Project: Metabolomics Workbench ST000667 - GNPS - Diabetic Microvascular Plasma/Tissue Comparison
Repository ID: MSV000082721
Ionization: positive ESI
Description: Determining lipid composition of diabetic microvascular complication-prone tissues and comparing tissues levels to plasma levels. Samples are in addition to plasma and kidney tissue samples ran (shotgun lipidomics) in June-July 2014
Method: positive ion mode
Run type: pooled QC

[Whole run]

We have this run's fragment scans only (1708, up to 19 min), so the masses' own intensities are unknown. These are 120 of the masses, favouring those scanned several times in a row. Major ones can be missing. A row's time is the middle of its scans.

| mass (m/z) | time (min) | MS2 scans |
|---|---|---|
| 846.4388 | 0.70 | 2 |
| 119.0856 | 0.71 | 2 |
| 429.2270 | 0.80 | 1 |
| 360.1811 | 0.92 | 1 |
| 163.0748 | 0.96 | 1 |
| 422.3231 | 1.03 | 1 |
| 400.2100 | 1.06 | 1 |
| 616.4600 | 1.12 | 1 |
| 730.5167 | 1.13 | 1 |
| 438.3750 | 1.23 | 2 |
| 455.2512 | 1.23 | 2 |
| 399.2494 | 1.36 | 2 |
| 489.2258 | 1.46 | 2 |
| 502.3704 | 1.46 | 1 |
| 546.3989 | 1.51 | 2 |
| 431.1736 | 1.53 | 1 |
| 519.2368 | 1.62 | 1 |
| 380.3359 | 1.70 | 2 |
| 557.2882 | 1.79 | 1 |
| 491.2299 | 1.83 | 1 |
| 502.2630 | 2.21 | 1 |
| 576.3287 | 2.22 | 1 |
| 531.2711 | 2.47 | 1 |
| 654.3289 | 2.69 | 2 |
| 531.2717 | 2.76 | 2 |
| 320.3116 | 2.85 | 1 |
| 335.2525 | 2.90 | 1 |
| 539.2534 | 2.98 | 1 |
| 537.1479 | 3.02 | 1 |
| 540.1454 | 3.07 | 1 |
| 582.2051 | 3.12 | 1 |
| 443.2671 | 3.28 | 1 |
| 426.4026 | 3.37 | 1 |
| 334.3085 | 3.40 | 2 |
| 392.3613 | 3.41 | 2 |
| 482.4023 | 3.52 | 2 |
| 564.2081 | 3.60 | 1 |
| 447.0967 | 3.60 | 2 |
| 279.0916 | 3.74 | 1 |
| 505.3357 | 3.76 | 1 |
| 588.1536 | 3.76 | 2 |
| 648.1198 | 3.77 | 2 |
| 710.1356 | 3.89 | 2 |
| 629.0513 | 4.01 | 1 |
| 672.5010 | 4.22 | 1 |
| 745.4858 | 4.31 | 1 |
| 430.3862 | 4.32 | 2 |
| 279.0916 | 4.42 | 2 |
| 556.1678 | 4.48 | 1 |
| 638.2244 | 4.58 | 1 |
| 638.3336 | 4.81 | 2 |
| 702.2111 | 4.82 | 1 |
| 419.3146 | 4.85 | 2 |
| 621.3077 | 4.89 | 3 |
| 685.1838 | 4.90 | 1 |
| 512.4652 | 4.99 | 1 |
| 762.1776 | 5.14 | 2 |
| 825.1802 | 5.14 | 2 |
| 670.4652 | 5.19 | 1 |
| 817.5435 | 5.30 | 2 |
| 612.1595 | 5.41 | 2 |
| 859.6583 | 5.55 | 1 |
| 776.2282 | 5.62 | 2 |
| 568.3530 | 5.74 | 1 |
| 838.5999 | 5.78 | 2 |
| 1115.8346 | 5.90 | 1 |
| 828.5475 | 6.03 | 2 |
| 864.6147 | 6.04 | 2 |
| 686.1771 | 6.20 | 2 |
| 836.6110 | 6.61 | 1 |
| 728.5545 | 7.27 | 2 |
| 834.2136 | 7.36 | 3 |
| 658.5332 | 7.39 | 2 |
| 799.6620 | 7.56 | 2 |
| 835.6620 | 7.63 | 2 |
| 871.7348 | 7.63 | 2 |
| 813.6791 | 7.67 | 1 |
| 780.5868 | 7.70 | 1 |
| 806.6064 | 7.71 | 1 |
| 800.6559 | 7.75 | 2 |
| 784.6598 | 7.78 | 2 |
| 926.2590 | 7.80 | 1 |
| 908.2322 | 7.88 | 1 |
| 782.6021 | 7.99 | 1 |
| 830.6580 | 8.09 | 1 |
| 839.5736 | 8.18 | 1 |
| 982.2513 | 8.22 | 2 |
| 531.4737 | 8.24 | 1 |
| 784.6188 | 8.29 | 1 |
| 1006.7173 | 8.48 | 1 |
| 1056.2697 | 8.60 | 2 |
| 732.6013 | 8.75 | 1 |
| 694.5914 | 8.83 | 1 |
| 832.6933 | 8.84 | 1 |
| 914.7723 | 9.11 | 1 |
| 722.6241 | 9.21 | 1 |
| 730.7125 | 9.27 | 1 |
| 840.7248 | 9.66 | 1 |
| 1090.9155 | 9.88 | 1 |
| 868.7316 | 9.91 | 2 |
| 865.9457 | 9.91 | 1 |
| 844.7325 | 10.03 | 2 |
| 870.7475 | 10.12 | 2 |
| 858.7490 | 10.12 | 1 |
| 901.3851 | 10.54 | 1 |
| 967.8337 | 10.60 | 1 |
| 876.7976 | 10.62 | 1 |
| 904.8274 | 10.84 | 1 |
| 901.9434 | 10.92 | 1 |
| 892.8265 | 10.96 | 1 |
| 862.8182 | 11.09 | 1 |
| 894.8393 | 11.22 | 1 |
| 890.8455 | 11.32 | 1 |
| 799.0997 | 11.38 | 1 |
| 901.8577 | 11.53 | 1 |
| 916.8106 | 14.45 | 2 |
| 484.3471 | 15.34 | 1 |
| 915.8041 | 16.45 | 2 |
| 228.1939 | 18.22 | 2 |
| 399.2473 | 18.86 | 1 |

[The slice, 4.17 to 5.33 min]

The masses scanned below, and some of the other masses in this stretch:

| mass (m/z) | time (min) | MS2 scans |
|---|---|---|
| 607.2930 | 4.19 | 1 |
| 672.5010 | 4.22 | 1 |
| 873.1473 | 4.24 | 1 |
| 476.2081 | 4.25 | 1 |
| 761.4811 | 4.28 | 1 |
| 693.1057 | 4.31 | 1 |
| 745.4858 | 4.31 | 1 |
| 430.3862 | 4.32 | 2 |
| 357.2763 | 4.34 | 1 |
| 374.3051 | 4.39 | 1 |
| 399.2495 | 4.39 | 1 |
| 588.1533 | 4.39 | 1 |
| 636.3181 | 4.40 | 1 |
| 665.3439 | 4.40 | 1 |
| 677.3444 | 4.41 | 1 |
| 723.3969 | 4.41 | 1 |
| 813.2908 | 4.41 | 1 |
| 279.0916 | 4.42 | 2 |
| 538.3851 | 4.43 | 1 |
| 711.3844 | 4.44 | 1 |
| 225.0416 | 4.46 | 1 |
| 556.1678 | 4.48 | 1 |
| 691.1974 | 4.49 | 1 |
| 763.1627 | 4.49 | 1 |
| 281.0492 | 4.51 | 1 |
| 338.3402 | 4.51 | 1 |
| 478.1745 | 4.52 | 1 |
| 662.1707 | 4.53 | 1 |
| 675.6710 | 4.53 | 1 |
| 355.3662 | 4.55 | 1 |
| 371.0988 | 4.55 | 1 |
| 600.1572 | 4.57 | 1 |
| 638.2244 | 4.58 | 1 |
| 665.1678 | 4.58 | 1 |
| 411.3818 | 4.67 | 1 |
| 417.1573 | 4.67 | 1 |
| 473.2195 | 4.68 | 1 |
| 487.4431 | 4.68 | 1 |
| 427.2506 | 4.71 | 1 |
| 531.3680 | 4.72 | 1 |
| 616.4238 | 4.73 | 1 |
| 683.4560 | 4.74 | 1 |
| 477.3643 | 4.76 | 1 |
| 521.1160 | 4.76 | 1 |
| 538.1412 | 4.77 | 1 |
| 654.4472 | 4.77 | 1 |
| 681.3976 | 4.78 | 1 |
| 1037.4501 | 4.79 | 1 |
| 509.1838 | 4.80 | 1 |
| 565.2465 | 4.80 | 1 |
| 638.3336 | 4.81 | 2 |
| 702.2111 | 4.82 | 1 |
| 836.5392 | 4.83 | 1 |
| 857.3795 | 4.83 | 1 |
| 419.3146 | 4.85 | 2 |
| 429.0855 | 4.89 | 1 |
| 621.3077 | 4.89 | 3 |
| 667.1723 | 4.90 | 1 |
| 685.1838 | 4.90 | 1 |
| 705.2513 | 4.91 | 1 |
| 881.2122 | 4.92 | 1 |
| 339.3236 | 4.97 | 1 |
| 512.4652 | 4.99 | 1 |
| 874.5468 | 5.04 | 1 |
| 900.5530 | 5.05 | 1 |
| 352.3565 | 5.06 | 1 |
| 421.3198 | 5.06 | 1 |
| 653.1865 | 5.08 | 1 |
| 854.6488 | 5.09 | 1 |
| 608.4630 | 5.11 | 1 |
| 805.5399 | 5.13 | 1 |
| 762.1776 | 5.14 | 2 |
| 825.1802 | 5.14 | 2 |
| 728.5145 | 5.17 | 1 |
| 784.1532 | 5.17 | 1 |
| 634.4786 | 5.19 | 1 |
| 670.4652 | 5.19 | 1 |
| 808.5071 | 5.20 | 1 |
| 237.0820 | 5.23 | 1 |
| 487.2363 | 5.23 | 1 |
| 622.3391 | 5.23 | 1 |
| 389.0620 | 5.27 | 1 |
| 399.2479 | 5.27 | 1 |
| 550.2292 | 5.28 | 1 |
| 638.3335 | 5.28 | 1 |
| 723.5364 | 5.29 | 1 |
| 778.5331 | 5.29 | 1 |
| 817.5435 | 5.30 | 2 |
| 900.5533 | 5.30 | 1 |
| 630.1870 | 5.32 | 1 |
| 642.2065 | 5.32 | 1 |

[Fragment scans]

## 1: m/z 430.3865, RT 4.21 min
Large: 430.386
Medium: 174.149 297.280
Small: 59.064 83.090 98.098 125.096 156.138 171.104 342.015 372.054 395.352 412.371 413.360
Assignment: Ion formula C25H52NO4+; adduct and structure open.
Peak formulas, by exact mass: 430.386 C25H52NO4+ (precursor) | 413.360 C25H49O4+ | 395.352 C25H47O3+ | 297.280 C19H37O2+ | 174.149 C9H20NO2+ | 156.138 C9H18NO+ | 125.096 C8H13O+

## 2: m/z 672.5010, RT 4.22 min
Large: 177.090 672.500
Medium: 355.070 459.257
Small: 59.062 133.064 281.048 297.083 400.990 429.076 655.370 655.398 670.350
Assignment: Tentative formulas, best first: C37H70NO9+, score 0.19.

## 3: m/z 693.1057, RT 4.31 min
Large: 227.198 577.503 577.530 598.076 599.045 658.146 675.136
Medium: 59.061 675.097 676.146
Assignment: Precursor loses H2O to 675.097. By mass alone: 59.061 C2H7N2+.

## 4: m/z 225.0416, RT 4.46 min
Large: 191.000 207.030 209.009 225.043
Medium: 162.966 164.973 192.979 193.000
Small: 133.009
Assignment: Likely siloxane background ion.

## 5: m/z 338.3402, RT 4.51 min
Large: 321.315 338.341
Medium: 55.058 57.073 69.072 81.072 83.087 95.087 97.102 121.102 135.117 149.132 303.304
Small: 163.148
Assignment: Ion formula C22H44NO+; adduct and structure open. Likely class: Fatty Acyls.
Peak formulas, by exact mass: 338.341 C22H44NO+ (precursor) | 321.315 C22H41O+ | 303.304 C22H39+ | 163.148 C12H19+ | 149.132 C11H17+ | 135.117 C10H15+ | 121.102 C9H13+

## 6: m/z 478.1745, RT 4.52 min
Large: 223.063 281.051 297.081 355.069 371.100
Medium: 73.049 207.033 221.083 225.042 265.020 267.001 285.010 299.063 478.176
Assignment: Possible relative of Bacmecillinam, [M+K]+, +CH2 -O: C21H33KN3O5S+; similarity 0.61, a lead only.

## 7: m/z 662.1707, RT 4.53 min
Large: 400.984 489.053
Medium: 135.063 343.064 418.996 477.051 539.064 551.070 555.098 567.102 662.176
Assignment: Tentative formulas, best first: C30H32NO16+, score 0.22.

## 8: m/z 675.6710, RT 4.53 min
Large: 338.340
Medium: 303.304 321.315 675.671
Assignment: Ion formula C44H87N2O2+; adduct and structure open. Likely class: Fatty Acyls.
Peak formulas, by exact mass: 675.671 C44H87N2O2+ (precursor) | 338.340 C22H44NO+ | 321.315 C22H41O+ | 303.304 C22H39+

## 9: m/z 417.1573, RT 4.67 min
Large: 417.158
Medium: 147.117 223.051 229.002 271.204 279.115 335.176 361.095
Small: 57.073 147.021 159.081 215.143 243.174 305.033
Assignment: [M+H]+ of C19H30O6P2, probably CC(C)(C)c1ccc(OP2OCC3(COP(O)OC3)CO2)c(C(C)(C)C)c1. Likely class: Benzene and substituted derivatives.
Peak formulas, by exact mass: 417.158 C19H31O6P2+ (precursor) | 361.095 C15H23O6P2+ | 335.176 C19H28O3P+ | 305.033 C11H15O6P2+ | 279.115 C15H20O3P+ | 243.174 C17H23O+ | 229.002 C5H11O6P2+ (*OP1OCC2(COP(O)OC2)CO1) | 215.143 C15H19O+ | 159.081 C11H11O+ | 147.117 C11H15+ | 147.021 C5H8O3P+
Candidates for C19H30O6P2 [M+H]+, with the chance of each: CC(C)(C)c1ccc(OP2OCC3(COP(O)OC3)CO2)c(C(C)(C)C)c1, p=0.79 | other, p=0.21

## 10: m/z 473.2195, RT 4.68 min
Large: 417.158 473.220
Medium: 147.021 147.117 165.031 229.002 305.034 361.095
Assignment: Precursor loses C4H8 to 417.158. By mass alone: 147.117 C11H15+. Tentative formulas, best first: C23H39O6P2+, score 0.13.

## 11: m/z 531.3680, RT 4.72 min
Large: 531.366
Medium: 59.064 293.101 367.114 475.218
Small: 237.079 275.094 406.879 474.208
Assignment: Best ion formula, uncertain: C31H52N2O3P+. This ion alone may not settle the call.

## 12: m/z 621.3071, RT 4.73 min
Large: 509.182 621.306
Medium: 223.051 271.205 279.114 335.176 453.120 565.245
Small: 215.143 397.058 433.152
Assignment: C33H51O7P2+; most likely C33H50O7P2 as [M+H]+. No structure assigned. Likely class: Benzene and substituted derivatives.
Peak formulas, by exact mass: 621.306 C33H51O7P2+ (precursor) | 565.245 C29H43O7P2+ | 509.182 C25H35O7P2+ | 453.120 C21H27O7P2+ | 433.152 C19H31O7P2+ | 397.058 C17H19O7P2+ | 271.205 C19H27O+ | 215.143 C15H19O+

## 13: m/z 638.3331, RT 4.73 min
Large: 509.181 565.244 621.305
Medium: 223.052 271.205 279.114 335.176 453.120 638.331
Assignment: Comes out with scan 12, and together they fit one molecule, C33H50O7P2, as [M+H]+ there and [M+NH4]+ here. So this ion is probably C33H54NO7P2+.
Peak formulas, by exact mass: 638.331 C33H54NO7P2+ (precursor) | 565.244 C29H43O7P2+ | 509.181 C25H35O7P2+ | 453.120 C21H27O7P2+ | 271.205 C19H27O+ | 223.052 C11H12O3P+
Candidates for C33H50O7P2 [M+NH4]+, with the chance of each: CC(C)(C)c1ccc(OP2OCC3(CO2)COP(=O)(Oc2ccc(C(C)(C)C)cc2C(C)(C)C)OC3)c(C(C)(C)C)c1, p=0.39 | other, p=0.61

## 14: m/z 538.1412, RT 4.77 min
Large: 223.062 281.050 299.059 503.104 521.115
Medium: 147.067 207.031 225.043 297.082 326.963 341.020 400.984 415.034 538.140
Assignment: Precursor loses NH3 to 521.115, H2O + NH3 to 503.104.

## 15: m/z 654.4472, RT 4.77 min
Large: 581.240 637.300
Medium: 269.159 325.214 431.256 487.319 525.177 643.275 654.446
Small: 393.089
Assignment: Best ion formula, uncertain: C43H60NO4+. This scan alone may not settle the call. Much of the strong signal is not assigned to this ion.

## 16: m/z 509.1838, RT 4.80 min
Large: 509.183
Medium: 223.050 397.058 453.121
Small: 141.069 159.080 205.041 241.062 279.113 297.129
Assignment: Likely metal adduct ion.

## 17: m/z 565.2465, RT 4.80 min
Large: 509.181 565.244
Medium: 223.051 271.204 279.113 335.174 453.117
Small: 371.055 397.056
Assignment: Best ion formula, uncertain: C29H43O7P2+.
Peak formulas, by exact mass: 565.244 C29H43O7P2+ (precursor) | 509.181 C25H35O7P2+ | 397.056 C17H19O7P2+ | 271.204 C19H27O+

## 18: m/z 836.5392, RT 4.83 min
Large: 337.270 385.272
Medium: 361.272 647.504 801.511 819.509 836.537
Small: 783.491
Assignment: Ion formula C46H79NO10P+; adduct and structure open.

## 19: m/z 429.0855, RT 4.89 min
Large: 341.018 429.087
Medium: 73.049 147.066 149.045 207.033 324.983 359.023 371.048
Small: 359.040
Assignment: Likely siloxane background ion.

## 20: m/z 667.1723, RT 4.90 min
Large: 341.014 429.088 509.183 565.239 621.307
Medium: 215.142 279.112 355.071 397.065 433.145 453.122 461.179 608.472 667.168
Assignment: Likely siloxane background ion. This scan alone may not settle the call.

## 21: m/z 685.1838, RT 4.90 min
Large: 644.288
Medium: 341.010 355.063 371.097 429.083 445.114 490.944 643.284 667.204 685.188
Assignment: Likely siloxane background ion. This scan alone may not settle the call.

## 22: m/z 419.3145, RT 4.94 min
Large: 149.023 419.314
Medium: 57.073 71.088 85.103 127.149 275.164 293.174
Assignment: [M+H]+ of C26H42O4; probably Diisononyl phthalate, CC(C)CCCCCCOC(=O)c1ccccc1C(=O)OCCCCCCC(C)C or a near isomer.
Peak formulas, by exact mass: 419.314 C26H43O4+ (precursor) | 293.174 C17H25O4+ | 275.164 C17H23O3+ | 149.023 C8H5O3+ | 127.149 C9H19+

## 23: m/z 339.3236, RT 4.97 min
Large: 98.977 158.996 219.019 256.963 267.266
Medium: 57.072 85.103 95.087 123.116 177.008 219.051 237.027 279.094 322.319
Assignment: No confident match or formula.

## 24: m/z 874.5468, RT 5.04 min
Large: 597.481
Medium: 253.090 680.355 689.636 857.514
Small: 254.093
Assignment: C45H81NO13P+; most likely C45H77O13P as [M+NH4]+. No structure assigned. This scan alone may not settle the call.
Peak formulas, by exact mass: 857.514 C45H78O13P+ | 253.090 C9H17O8+

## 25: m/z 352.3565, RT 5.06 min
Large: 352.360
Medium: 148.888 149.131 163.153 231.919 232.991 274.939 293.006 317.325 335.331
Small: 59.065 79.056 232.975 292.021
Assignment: Best ion formula, uncertain: C23H46NO+. This scan alone may not settle the call.

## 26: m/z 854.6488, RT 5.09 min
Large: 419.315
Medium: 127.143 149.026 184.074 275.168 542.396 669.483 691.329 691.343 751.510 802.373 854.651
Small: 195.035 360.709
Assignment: [2M+NH4]+ of C26H42O4; a weak lead is Diisononyl phthalate, CC(C)CCCCCCOC(=O)c1ccccc1C(=O)OCCCCCCC(C)C or something close to it. This ion alone may not settle the call.
Peak formulas, by exact mass: 854.651 C52H88NO8+ (precursor) | 419.315 C26H43O4+

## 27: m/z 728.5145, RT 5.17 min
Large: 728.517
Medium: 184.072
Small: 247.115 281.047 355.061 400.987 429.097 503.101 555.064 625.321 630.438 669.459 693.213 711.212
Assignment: [M+H]+ of PC 32:3, C40H74NO8P (rule-based lipid annotation).
Peak formulas, by exact mass: 728.517 C40H75NO8P+ (precursor) | 184.072 C5H15NO4P+

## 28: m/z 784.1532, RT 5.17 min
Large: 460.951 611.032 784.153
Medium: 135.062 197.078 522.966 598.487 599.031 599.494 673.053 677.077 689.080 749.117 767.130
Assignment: Precursor loses NH3 to 767.130, H2O + NH3 to 749.117.

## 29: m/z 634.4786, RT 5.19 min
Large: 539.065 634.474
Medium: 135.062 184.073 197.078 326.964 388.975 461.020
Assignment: Best ion formula, uncertain: C34H69NO7P+. Much of the strong signal is not assigned to this ion.

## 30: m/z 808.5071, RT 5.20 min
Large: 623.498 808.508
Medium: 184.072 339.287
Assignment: Fragments are those of a phosphatidylserine. Mass fits PS 38:6, C44H74NO10P, as [M+H]+.
Peak formulas, by exact mass: 808.508 C44H75NO10P+ (precursor) | 339.287 C21H39O3+

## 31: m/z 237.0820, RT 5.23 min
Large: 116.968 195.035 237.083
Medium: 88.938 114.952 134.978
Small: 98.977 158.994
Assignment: Likely inorganic or metal-containing ion.

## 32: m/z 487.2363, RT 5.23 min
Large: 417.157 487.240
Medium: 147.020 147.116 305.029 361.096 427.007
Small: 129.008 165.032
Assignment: C24H41O6P2+; most likely C24H40O6P2 as [M+H]+. No structure assigned.
Peak formulas, by exact mass: 487.240 C24H41O6P2+ (precursor) | 417.157 C19H31O6P2+ | 361.096 C15H23O6P2+ | 147.116 C11H15+ | 147.020 C5H8O3P+
Candidates for C24H40O6P2 [M+H]+, with the chance of each: CC(C)(C)COP1OCC2(CO1)COP(Oc1ccc(C(C)(C)C)cc1C(C)(C)C)OC2 (in silico), p=0.20 | other, p=0.80

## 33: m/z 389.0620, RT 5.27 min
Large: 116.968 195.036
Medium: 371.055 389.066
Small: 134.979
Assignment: The ion at 195.036 would be the monomer if this is a proton-bound dimer. Precursor loses H2O to 371.055.

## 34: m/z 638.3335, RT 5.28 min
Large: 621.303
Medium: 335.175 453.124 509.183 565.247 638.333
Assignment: Best ion formula, uncertain: C33H54NO7P2+.

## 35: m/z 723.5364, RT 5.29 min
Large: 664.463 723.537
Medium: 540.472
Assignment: A weak lead: SM 34:2;O2, C39H77N2O6P, [M+Na]+.
Peak formulas, by exact mass: 723.537 C39H77N2NaO6P+ (precursor) | 664.463 C36H68NNaO6P+

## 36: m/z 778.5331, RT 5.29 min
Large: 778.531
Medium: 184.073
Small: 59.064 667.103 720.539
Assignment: Lipid: PC 36:6 (C44H76NO8P, [M+H]+).
Peak formulas, by exact mass: 778.531 C44H77NO8P+ (precursor) | 184.073 C5H15NO4P+

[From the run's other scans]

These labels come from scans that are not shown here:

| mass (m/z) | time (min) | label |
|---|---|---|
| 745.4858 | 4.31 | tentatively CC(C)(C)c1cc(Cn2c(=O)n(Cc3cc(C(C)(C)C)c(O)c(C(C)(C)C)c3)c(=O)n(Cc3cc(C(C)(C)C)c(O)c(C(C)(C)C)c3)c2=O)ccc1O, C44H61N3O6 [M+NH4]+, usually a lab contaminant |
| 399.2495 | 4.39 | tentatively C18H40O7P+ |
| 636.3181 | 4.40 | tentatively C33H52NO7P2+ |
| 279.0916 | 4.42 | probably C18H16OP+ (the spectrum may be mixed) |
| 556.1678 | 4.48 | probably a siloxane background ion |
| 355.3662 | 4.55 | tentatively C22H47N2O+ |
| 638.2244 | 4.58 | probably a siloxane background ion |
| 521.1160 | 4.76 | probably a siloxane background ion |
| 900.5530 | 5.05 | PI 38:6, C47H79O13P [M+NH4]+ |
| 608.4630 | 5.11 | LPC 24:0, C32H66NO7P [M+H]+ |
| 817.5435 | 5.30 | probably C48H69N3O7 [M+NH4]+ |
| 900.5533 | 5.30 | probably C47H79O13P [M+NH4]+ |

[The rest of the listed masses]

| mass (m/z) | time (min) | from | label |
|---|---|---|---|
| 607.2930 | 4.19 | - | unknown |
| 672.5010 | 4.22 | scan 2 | unknown |
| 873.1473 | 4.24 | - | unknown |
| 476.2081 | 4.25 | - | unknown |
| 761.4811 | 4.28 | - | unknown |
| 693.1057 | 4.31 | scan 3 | unknown |
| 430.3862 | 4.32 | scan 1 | C25H52NO4+ |
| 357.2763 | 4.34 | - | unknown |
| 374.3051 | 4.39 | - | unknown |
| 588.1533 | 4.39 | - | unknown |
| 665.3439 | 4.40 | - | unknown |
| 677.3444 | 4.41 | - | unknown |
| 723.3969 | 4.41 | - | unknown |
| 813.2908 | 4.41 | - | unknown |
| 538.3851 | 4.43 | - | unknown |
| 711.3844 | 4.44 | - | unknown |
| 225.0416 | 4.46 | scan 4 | probably a siloxane background ion |
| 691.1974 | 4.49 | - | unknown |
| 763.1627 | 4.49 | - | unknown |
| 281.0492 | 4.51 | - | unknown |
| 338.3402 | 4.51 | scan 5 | C22H44NO+ |
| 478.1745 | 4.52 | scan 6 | unknown |
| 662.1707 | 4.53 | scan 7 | unknown |
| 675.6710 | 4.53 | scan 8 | C44H87N2O2+ |
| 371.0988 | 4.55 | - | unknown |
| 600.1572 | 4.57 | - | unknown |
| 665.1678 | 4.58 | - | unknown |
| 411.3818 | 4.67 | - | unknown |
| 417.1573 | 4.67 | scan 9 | likely CC(C)(C)c1ccc(OP2OCC3(COP(O)OC3)CO2)c(C(C)(C)C)c1, C19H30O6P2 [M+H]+, usually a lab contaminant |
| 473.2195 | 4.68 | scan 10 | unknown |
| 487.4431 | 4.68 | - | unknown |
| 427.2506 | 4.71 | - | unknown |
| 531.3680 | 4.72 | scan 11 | tentatively C31H52N2O3P+ |
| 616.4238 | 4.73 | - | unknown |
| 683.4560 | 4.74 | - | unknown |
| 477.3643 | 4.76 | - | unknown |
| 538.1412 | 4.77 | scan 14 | unknown |
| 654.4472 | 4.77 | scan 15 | tentatively C43H60NO4+ (the spectrum may be mixed) |
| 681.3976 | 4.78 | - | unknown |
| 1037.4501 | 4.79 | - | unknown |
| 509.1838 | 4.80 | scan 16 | probably a metal adduct ion |
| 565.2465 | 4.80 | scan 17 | tentatively C29H43O7P2+ |
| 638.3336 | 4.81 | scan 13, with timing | probably [M+NH4]+ of the molecule that gives 621.3077 (C33H50O7P2) |
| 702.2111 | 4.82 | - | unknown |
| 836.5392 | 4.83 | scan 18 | probably C46H79NO10P+ |
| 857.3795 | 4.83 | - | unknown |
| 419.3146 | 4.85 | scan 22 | likely Diisononyl phthalate or an isomer, C26H42O4 [M+H]+, usually a lab contaminant |
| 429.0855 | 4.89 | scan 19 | probably a siloxane background ion |
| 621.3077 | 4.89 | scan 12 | probably C33H50O7P2 [M+H]+ |
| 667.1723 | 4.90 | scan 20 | probably a siloxane background ion |
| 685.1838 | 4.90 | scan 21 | probably a siloxane background ion |
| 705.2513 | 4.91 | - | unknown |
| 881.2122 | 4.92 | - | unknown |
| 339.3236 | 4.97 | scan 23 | unknown |
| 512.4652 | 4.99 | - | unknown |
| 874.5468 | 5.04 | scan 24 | probably C45H77O13P [M+NH4]+ |
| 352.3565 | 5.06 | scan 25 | tentatively C23H46NO+ |
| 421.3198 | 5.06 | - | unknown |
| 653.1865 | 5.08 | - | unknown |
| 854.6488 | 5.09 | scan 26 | tentatively Diisononyl phthalate or an isomer, C26H42O4 [2M+NH4]+, usually a lab contaminant |
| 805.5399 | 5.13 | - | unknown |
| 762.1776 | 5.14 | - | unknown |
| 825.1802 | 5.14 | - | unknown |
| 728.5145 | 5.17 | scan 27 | PC 32:3, C40H74NO8P [M+H]+ |
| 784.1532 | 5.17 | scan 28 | unknown |
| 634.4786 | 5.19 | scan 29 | tentatively C34H69NO7P+ (the spectrum may be mixed) |
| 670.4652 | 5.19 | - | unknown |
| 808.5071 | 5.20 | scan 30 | PS 38:6, C44H74NO10P [M+H]+ |
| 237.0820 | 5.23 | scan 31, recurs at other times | probably an inorganic or metal-containing ion (perhaps background, or a peak's tail) |
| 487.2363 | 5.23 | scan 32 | probably C24H40O6P2 [M+H]+ |
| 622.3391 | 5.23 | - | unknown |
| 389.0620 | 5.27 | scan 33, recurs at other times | unknown (perhaps background, or a peak's tail) |
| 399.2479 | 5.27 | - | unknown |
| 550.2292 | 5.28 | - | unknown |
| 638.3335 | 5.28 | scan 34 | tentatively C33H54NO7P2+ |
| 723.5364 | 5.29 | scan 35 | tentatively SM 34:2;O2, C39H77N2O6P [M+Na]+ |
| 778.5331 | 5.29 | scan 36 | PC 36:6, C44H76NO8P [M+H]+ |
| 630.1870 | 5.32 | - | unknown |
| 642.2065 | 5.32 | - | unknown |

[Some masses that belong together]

- At 4.89 min, 2 masses probably come from one molecule, C33H50O7P2: 621.3077 [M+H]+ and 638.3336 [M+NH4]+.